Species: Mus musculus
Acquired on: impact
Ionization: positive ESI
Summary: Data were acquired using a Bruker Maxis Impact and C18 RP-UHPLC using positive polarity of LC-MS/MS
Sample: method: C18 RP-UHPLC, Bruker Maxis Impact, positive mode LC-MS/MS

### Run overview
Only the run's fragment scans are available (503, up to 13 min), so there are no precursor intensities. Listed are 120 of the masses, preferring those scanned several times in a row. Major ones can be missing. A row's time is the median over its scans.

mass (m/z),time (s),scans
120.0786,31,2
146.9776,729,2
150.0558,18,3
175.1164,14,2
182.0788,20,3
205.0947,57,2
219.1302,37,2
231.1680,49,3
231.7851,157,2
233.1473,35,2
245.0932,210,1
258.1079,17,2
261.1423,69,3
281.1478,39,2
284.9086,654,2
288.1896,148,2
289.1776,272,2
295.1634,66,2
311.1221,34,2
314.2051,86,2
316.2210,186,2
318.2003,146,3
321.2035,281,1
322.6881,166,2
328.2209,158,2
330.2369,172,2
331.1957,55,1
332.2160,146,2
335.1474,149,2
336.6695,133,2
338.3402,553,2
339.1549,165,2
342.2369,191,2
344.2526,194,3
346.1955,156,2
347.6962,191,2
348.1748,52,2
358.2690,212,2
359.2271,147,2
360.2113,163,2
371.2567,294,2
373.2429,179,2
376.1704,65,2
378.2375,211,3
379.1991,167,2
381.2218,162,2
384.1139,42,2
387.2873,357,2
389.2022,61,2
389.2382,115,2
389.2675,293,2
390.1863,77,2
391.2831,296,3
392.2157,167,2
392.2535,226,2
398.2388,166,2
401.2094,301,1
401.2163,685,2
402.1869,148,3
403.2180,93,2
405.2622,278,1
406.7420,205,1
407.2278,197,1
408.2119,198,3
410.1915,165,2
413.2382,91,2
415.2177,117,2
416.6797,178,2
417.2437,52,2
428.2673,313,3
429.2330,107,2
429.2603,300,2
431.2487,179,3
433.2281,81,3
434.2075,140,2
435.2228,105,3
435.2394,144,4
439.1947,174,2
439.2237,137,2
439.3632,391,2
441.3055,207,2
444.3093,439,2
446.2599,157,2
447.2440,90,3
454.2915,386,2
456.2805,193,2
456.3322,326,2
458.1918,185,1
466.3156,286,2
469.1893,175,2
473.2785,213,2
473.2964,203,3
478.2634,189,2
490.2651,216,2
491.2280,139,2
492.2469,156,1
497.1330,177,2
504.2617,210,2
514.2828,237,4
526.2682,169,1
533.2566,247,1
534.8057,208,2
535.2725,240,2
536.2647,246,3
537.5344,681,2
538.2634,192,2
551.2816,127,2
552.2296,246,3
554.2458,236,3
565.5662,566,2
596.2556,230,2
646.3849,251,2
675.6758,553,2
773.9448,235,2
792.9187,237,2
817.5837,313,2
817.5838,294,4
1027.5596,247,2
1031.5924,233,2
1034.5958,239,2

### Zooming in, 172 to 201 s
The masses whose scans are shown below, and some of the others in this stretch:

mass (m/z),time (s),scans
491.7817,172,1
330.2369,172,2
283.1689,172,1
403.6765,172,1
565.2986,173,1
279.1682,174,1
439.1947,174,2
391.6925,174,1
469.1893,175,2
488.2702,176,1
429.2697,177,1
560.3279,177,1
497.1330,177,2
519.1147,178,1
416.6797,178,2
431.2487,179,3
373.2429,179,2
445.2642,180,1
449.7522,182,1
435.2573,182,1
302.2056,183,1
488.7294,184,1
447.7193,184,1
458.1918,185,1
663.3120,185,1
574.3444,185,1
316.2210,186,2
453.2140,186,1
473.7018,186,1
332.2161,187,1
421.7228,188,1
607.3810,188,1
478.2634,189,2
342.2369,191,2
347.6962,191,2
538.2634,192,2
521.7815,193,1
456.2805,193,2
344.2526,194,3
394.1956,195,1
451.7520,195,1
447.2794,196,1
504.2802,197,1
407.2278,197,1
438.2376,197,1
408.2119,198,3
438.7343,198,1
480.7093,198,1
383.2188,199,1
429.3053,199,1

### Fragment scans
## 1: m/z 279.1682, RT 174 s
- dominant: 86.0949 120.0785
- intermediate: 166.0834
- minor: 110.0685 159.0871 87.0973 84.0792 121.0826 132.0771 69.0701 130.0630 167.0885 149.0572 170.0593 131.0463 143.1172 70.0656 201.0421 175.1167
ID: Tentative: H-Leu-Phe-OH (C15H22N2O3, [M+H]+), CC(C)CC(N)C(=O)NC(Cc1ccccc1)C(=O)O, or a close isomer.
Peak formulas, by exact mass:
- 69.0701 C5H9+
- 70.0656 C4H8N+
- 84.0792 C5H10N+
- 86.0949 C5H12N+
- 166.0834 C9H12NO2+

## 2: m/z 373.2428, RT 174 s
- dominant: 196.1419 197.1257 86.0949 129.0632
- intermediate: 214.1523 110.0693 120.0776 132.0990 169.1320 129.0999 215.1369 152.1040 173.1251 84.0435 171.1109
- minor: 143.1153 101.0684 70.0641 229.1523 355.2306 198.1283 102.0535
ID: Likely formula C17H32N4O5 ([M+H]+, ion C17H33N4O5+).
Peak formulas, by exact mass:
- 70.0641 C4H8N+
- 84.0435 C4H6NO+
- 86.0949 C5H12N+
- 101.0684 C4H9N2O+
- 102.0535 C4H8NO2+
- 110.0693 C5H8N3+
- 129.0632 C5H9N2O2+
- 129.0999 C6H13N2O+
- 143.1153 C7H15N2O+
- 169.1320 C9H17N2O+
- 171.1109 C8H15N2O2+
- 173.1251 C8H17N2O2+
- 196.1419 C10H18N3O+
- 197.1257 C10H17N2O2+
- 214.1523 C10H20N3O2+
- 215.1369 C10H19N2O3+
- 229.1523 C11H21N2O3+
- 355.2306 C17H31N4O4+

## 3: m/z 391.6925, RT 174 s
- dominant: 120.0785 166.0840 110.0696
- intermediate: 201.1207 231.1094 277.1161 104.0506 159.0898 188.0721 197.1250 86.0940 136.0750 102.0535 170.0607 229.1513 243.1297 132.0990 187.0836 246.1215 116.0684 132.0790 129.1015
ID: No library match. No confident formula. By mass alone: 116.0684 C5H10NO2+, 102.0535 C4H8NO2+, 86.0940 C5H12N+.

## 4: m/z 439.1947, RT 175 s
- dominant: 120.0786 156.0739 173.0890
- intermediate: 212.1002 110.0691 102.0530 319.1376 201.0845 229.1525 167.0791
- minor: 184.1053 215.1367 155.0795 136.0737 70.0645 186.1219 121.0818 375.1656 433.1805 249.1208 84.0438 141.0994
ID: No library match. No confident formula. By mass alone: 102.0530 C4H8NO2+, 84.0438 C4H6NO+, 70.0645 C4H8N+.

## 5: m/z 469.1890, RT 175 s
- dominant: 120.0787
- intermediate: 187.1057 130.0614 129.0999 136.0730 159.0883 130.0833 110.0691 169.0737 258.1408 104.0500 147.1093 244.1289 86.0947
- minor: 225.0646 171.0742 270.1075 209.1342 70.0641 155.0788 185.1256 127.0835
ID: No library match. No confident formula. By mass alone: 86.0947 C5H12N+, 70.0641 C4H8N+.

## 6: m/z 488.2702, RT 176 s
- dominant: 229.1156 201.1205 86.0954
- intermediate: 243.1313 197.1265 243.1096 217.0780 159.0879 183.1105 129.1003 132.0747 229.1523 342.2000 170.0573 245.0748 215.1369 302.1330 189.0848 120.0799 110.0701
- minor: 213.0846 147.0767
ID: Best ion formula, uncertain: C21H38N5O8+.
Peak formulas, by exact mass:
- 86.0954 C5H12N+
- 110.0701 C5H8N3+
- 129.1003 C6H13N2O+
- 132.0747 C4H10N3O2+
- 170.0573 C11H8NO+
- 183.1105 C9H15N2O2+
- 189.0848 C7H13N2O4+
- 197.1265 C10H17N2O2+
- 201.1205 C9H17N2O3+
- 213.0846 C9H13N2O4+
- 215.1369 C10H19N2O3+
- 229.1156 C10H17N2O4+
- 229.1523 C11H21N2O3+
- 243.1096 C14H15N2O2+
- 243.1313 C11H19N2O4+
- 245.0748 C9H13N2O6+
- 302.1330 C12H20N3O6+
- 342.2000 C16H28N3O5+

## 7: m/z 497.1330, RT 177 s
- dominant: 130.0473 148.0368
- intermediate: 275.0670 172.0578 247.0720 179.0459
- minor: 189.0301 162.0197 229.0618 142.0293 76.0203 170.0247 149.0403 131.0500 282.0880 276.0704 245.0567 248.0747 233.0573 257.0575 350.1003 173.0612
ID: Likely formula C20H24N4O9S ([M+H]+, ion C20H25N4O9S+).
Peak formulas, by exact mass:
- 76.0203 C2H6NS+
- 130.0473 C5H8NO3+
- 148.0368 C8H6NO2+
- 162.0197 C5H8NO3S+
- 170.0247 C7H8NO2S+
- 172.0578 C7H10NO4+
Candidates for C20H24N4O9S [M+H]+, with the chance of each:
- CC(=O)NC(CCC(=O)NC(CSC(=O)c1ccccc1NC=O)C(=O)NCC(=O)O)C(=O)O (in silico), p=0.10
- none of these, p=0.90

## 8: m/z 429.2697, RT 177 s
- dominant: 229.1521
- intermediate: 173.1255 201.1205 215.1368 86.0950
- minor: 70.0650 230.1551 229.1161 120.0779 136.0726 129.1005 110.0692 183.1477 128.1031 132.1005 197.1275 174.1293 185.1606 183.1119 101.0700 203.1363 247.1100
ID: Likely formula C20H36N4O6 ([M+H]+, ion C20H37N4O6+).
Peak formulas, by exact mass:
- 70.0650 C4H8N+
- 86.0950 C5H12N+
- 110.0692 C5H8N3+
- 129.1005 C6H13N2O+
- 132.1005 C6H14NO2+
- 173.1255 C8H17N2O2+
- 183.1119 C9H15N2O2+
- 183.1477 C10H19N2O+
- 197.1275 C10H17N2O2+
- 201.1205 C9H17N2O3+
- 215.1368 C10H19N2O3+
- 229.1161 C10H17N2O4+
- 229.1521 C11H21N2O3+

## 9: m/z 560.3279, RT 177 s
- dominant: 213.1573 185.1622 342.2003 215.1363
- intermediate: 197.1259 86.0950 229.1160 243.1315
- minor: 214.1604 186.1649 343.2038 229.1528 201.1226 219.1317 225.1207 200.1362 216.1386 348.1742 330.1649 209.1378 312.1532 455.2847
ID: [M+H]+ of C25H45N5O9; a weak lead is CCC(C)C(NC(=O)C(NC(=O)C(CC(C)C)NC(=O)C(N)CCC(=O)O)C(C)C)C(=O)NC(CO)C(=O)O or something close to it.
Peak formulas, by exact mass:
- 86.0950 C5H12N+
- 185.1622 C10H21N2O+
- 197.1259 C10H17N2O2+
- 200.1362 C9H18N3O2+
- 201.1226 C9H17N2O3+
- 213.1573 C11H21N2O2+
- 215.1363 C10H19N2O3+
- 219.1317 C9H19N2O4+
- 225.1207 C11H17N2O3+
- 229.1160 C10H17N2O4+
- 229.1528 C11H21N2O3+
- 243.1315 C11H19N2O4+
- 312.1532 C14H22N3O5+
- 330.1649 C14H24N3O6+
- 342.2003 C16H28N3O5+
- 348.1742 C14H26N3O7+
- 455.2847 C22H39N4O6+

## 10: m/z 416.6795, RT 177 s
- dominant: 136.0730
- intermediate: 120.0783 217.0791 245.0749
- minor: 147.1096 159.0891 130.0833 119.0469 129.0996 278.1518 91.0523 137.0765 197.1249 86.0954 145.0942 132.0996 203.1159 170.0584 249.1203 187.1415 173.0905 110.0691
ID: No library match. No confident formula. By mass alone: 147.1096 C6H15N2O2+, 145.0942 C6H13N2O2+, 86.0954 C5H12N+.

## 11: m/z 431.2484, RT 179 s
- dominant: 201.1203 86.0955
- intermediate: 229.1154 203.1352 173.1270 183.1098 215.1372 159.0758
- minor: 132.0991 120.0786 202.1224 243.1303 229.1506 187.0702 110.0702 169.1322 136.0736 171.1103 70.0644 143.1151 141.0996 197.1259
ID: Likely formula C19H34N4O7 ([M+H]+, ion C19H35N4O7+).
Peak formulas, by exact mass:
- 70.0644 C4H8N+
- 86.0955 C5H12N+
- 110.0702 C5H8N3+
- 141.0996 C7H13N2O+
- 143.1151 C7H15N2O+
- 159.0758 C6H11N2O3+
- 169.1322 C9H17N2O+
- 171.1103 C8H15N2O2+
- 173.1270 C8H17N2O2+
- 183.1098 C9H15N2O2+
- 187.0702 C7H11N2O4+
- 197.1259 C10H17N2O2+
- 201.1203 C9H17N2O3+
- 203.1352 C9H19N2O3+
- 215.1372 C10H19N2O3+
- 229.1154 C10H17N2O4+
- 229.1506 C11H21N2O3+
- 243.1303 C11H19N2O4+

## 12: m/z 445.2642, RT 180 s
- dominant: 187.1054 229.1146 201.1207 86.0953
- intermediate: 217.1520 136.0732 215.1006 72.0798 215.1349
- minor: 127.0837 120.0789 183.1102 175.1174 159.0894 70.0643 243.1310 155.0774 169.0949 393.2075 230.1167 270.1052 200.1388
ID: Likely formula C20H36N4O7 ([M+H]+, ion C20H37N4O7+).
Peak formulas, by exact mass:
- 70.0643 C4H8N+
- 72.0798 C4H10N+
- 86.0953 C5H12N+
- 127.0837 C6H11N2O+
- 159.0894 C10H11N2+
- 169.0949 C8H13N2O2+
- 175.1174 C6H15N4O2+
- 183.1102 C9H15N2O2+
- 187.1054 C8H15N2O3+
- 201.1207 C9H17N2O3+
- 215.1006 C9H15N2O4+
- 215.1349 C10H19N2O3+
- 217.1520 C10H21N2O3+
- 229.1146 C10H17N2O4+
- 243.1310 C11H19N2O4+
- 270.1052 C11H16N3O5+
- 393.2075 C19H29N4O5+

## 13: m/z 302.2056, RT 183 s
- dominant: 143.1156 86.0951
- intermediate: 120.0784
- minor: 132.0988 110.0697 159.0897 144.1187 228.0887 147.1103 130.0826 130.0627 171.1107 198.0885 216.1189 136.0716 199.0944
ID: Likely formula C14H27N3O4 ([M+H]+, ion C14H28N3O4+).
Peak formulas, by exact mass:
- 86.0951 C5H12N+
- 110.0697 C5H8N3+
- 143.1156 C7H15N2O+
- 147.1103 C6H15N2O2+
- 159.0897 C10H11N2+
Candidates for C14H27N3O4 [M+H]+, with the chance of each:
- Gly-Ile-Ile, CCC(C)C(NC(=O)C(NC(=O)CN)C(C)CC)C(=O)O, p=0.17
- Gly-Leu-Ile, CCC(C)C(NC(=O)C(CC(C)C)NC(=O)CN)C(=O)O, p=0.05
- Gly-Ile-Leu, CCC(C)C(NC(=O)CN)C(=O)NC(CC(C)C)C(=O)O, p=0.04
- none of these, p=0.74

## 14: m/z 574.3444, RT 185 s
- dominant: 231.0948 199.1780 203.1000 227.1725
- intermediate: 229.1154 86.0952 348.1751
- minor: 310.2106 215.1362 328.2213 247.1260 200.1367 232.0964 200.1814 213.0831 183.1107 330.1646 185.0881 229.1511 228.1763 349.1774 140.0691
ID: Likely formula C26H47N5O9 ([M+H]+, ion C26H48N5O9+).
Peak formulas, by exact mass:
- 86.0952 C5H12N+
- 140.0691 C7H10NO2+
- 183.1107 C9H15N2O2+
- 199.1780 C11H23N2O+
- 200.1367 C9H18N3O2+
- 203.1000 C8H15N2O4+
- 215.1362 C10H19N2O3+
- 227.1725 C12H23N2O2+
- 229.1154 C10H17N2O4+
- 229.1511 C11H21N2O3+
- 231.0948 C9H15N2O5+
- 247.1260 C10H19N2O5+
- 328.2213 C16H30N3O4+
- 330.1646 C14H24N3O6+
- 348.1751 C14H26N3O7+

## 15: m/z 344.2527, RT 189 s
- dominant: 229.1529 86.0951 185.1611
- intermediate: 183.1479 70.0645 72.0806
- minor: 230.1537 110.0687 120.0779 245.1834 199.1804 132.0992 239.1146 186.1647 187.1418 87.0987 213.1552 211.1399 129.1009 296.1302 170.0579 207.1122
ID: Likely formula C17H33N3O4 ([M+H]+, ion C17H34N3O4+).
Peak formulas, by exact mass:
- 70.0645 C4H8N+
- 72.0806 C4H10N+
- 86.0951 C5H12N+
- 110.0687 C5H8N3+
- 129.1009 C6H13N2O+
- 132.0992 C6H14NO2+
- 183.1479 C10H19N2O+
- 185.1611 C10H21N2O+
- 187.1418 C9H19N2O2+
- 211.1399 C11H19N2O2+
- 229.1529 C11H21N2O3+
- 245.1834 C12H25N2O3+

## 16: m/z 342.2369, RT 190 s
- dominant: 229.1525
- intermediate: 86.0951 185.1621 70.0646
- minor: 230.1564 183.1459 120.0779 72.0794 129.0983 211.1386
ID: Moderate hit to diprotin A, CCC(C)C(N)C(=O)N1CCCC1C(=O)NC(C(=O)O)C(C)CC; C17H31N3O4 as [M+H]+. The formula is firmer than the structure.
Peak formulas, by exact mass:
- 70.0646 C4H8N+
- 72.0794 C4H10N+
- 86.0951 C5H12N+
- 183.1459 C10H19N2O+
- 229.1525 C11H21N2O3+

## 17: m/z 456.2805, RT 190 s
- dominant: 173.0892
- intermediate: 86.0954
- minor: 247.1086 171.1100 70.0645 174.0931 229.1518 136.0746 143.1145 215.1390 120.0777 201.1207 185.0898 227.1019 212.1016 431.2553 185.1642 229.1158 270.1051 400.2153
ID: Likely formula C21H37N5O6 ([M+H]+, ion C21H38N5O6+).
Peak formulas, by exact mass:
- 70.0645 C4H8N+
- 86.0954 C5H12N+
- 171.1100 C8H15N2O2+
- 173.0892 C7H13N2O3+
- 201.1207 C9H17N2O3+
- 229.1518 C11H21N2O3+
- 247.1086 C18H15O+

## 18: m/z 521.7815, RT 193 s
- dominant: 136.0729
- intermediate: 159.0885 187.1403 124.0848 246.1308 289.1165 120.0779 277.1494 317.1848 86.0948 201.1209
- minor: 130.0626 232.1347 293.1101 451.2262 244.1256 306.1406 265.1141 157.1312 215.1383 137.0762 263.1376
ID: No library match. No confident formula. By mass alone: 86.0948 C5H12N+.

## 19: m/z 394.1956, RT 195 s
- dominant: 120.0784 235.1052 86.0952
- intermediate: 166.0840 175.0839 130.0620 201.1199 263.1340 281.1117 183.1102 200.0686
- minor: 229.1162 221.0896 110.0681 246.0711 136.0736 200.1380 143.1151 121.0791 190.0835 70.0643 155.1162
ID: Likely formula C19H27N3O6 ([M+H]+, ion C19H28N3O6+).
Peak formulas, by exact mass:
- 70.0643 C4H8N+
- 86.0952 C5H12N+
- 143.1151 C7H15N2O+
- 155.1162 C8H15N2O+
- 166.0840 C9H12NO2+
- 175.0839 C10H11N2O+
- 183.1102 C9H15N2O2+
- 190.0835 C11H12NO2+
- 200.0686 C12H10NO2+
- 200.1380 C9H18N3O2+
- 201.1199 C9H17N2O3+
- 221.0896 C11H13N2O3+
- 229.1162 C10H17N2O4+
- 235.1052 C12H15N2O3+
- 263.1340 C14H19N2O3+
Candidates for C19H27N3O6 [M+H]+, with the chance of each:
- Leu-Asp-Phe, CC(C)CC(N)C(=O)NC(CC(=O)O)C(=O)NC(Cc1ccccc1)C(=O)O, p=0.20
- Ile-Asp-Phe, CCC(C)C(N)C(=O)NC(CC(=O)O)C(=O)NC(Cc1ccccc1)C(=O)O, p=0.07
- Asp-Phe-Leu, CC(C)CC(NC(=O)C(Cc1ccccc1)NC(=O)C(N)CC(=O)O)C(=O)O, p=0.05
- none of these, p=0.68

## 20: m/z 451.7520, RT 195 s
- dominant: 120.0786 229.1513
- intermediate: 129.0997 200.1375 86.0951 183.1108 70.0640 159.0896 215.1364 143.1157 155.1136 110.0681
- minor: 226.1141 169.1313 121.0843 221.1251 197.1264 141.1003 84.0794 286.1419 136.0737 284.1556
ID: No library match. No confident formula. By mass alone: 86.0951 C5H12N+, 84.0794 C5H10N+, 70.0640 C4H8N+.

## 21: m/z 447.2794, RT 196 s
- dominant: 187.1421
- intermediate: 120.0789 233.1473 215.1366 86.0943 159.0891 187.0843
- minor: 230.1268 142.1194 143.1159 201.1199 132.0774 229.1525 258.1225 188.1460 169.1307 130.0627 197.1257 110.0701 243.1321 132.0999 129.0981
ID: Likely formula C20H38N4O7 ([M+H]+, ion C20H39N4O7+).
Peak formulas, by exact mass:
- 86.0943 C5H12N+
- 110.0701 C5H8N3+
- 130.0627 C9H8N+
- 132.0999 C6H14NO2+
- 143.1159 C7H15N2O+
- 159.0891 C10H11N2+
- 169.1307 C9H17N2O+
- 187.0843 C11H11N2O+
- 187.1421 C9H19N2O2+
- 197.1257 C10H17N2O2+
- 201.1199 C9H17N2O3+
- 215.1366 C10H19N2O3+
- 229.1525 C11H21N2O3+
- 230.1268 C13H16N3O+
- 233.1473 C10H21N2O4+
- 243.1321 C11H19N2O4+

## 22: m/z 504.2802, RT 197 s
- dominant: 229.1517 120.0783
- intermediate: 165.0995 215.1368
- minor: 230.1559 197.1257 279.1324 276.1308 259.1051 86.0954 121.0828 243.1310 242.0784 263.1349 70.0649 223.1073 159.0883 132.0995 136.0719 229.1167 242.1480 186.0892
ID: Likely formula C25H37N5O6 ([M+H]+, ion C25H38N5O6+).
Peak formulas, by exact mass:
- 70.0649 C4H8N+
- 86.0954 C5H12N+
- 132.0995 C6H14NO2+
- 159.0883 C10H11N2+
- 165.0995 C9H13N2O+
- 186.0892 C12H12NO+
- 197.1257 C10H17N2O2+
- 215.1368 C10H19N2O3+
- 229.1167 C10H17N2O4+
- 229.1517 C11H21N2O3+
- 242.0784 C14H12NO3+
- 242.1480 C11H20N3O3+
- 243.1310 C11H19N2O4+
- 259.1051 C14H15N2O3+
- 263.1349 C14H19N2O3+
- 276.1308 C14H18N3O3+

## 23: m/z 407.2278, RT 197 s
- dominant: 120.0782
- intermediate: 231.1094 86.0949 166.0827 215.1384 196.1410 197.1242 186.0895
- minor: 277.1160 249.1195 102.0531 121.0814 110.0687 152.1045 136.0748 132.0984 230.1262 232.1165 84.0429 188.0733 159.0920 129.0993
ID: [M+H]+ of C20H30N4O5; a weak lead is Gln-Leu-Phe, CC(C)CC(NC(=O)C(N)CCC(N)=O)C(=O)NC(Cc1ccccc1)C(=O)O or something close to it. Class: Polypeptides.
Peak formulas, by exact mass:
- 84.0429 C4H6NO+
- 86.0949 C5H12N+
- 102.0531 C4H8NO2+
- 110.0687 C5H8N3+
- 129.0993 C6H13N2O+
- 152.1045 C9H14NO+
- 186.0895 C12H12NO+
- 196.1410 C10H18N3O+
- 215.1384 C10H19N2O3+
- 230.1262 C13H16N3O+
- 231.1094 C13H15N2O2+
- 232.1165 C10H18NO5+
- 249.1195 C13H17N2O3+
- 277.1160 C14H17N2O4+

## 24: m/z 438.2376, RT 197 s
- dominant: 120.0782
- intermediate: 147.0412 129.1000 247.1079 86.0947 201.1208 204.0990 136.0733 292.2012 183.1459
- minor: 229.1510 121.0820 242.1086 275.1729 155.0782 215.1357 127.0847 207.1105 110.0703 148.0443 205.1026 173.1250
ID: Tentatively Dicoumaroyl Spermidine, O=C(C=Cc1ccc(O)cc1)NCCCCNCCCNC(=O)C=Cc1ccc(O)cc1 (C25H31N3O4, [M+H]+).
Peak formulas, by exact mass:
- 86.0947 C5H12N+
- 110.0703 C5H8N3+
- 127.0847 C6H11N2O+
- 129.1000 C6H13N2O+
- 155.0782 C7H11N2O2+
- 173.1250 C8H17N2O2+
- 183.1459 C10H19N2O+
- 201.1208 C9H17N2O3+
- 204.0990 C12H14NO2+
- 207.1105 C11H15N2O2+
- 215.1357 C10H19N2O3+
- 229.1510 C11H21N2O3+
- 242.1086 C10H16N3O4+
- 247.1079 C18H15O+
- 275.1729 C16H23N2O2+
Candidates for C25H31N3O4 [M+H]+, with the chance of each:
- Dicoumaroyl Spermidine, O=C(C=Cc1ccc(O)cc1)NCCCCNCCCNC(=O)C=Cc1ccc(O)cc1, p=0.54
- O=C1CC(c2ccc(O)cc2)NCCCN(C(=O)C=Cc2ccc(O)cc2)CCCCN1, p=0.14
- none of these, p=0.32

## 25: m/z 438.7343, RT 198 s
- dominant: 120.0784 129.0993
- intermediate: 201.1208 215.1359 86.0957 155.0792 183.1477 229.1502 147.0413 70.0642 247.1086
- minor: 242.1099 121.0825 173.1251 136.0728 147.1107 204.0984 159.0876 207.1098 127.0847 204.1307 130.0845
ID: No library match. No confident formula. By mass alone: 86.0957 C5H12N+, 70.0642 C4H8N+.

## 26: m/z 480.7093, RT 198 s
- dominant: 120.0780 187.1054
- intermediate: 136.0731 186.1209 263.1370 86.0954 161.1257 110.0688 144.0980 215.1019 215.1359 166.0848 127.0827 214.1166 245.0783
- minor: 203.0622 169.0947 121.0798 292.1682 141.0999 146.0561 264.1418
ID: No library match. No confident formula. By mass alone: 86.0954 C5H12N+.

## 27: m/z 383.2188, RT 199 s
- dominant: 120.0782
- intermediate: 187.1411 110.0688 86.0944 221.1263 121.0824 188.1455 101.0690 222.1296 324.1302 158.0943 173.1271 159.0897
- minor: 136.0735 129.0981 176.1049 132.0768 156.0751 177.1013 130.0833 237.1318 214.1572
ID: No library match. No confident formula. By mass alone: 101.0690 C4H9N2O+, 86.0944 C5H12N+.

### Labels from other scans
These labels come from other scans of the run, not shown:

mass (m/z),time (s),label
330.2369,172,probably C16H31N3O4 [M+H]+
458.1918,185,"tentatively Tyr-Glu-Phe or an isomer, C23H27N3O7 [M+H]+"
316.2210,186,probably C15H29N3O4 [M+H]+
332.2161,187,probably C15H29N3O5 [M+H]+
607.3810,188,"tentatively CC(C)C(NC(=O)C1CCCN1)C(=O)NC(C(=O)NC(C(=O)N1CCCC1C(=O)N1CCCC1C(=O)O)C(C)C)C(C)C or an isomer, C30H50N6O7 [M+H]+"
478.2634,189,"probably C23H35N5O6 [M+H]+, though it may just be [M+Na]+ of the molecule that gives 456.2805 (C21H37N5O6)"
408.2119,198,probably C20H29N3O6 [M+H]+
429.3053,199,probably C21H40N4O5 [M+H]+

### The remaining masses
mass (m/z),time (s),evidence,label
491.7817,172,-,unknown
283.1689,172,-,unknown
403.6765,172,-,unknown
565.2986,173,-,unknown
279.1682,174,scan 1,"tentatively H-Leu-Phe-OH or an isomer, C15H22N2O3 [M+H]+"
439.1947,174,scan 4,unknown
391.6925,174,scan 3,unknown
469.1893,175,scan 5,unknown
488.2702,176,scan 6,tentatively C21H38N5O8+
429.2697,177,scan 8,probably C20H36N4O6 [M+H]+
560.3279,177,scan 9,"tentatively CCC(C)C(NC(=O)C(NC(=O)C(CC(C)C)NC(=O)C(N)CCC(=O)O)C(C)C)C(=O)NC(CO)C(=O)O or an isomer, C25H45N5O9 [M+H]+"
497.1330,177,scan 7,probably C20H24N4O9S [M+H]+
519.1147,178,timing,probably [M+Na]+ of the molecule that gives 497.1330 (C20H24N4O9S)
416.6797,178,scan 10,unknown
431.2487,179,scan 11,probably C19H34N4O7 [M+H]+
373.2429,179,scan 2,probably C17H32N4O5 [M+H]+
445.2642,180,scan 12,probably C20H36N4O7 [M+H]+
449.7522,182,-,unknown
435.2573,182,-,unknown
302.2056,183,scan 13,probably C14H27N3O4 [M+H]+
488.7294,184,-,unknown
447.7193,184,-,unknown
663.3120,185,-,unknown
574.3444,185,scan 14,probably C26H47N5O9 [M+H]+
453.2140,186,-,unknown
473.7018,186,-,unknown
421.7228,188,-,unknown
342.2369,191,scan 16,"tentatively diprotin A or an isomer, C17H31N3O4 [M+H]+"
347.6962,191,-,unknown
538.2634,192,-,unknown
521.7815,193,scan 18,unknown
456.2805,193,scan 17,probably C21H37N5O6 [M+H]+
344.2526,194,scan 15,probably C17H33N3O4 [M+H]+
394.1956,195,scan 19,probably C19H27N3O6 [M+H]+
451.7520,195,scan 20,unknown
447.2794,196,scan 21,probably C20H38N4O7 [M+H]+
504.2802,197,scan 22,probably C25H37N5O6 [M+H]+
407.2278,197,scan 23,"tentatively Gln-Leu-Phe or an isomer, C20H30N4O5 [M+H]+"
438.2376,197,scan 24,"tentatively Dicoumaroyl Spermidine, C25H31N3O4 [M+H]+"
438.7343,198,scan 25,unknown
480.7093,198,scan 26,unknown
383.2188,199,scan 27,unknown

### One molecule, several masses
- At 177 s, 2 masses probably come from one molecule, C20H24N4O9S: 497.1330 [M+H]+ and 519.1147 [M+Na]+.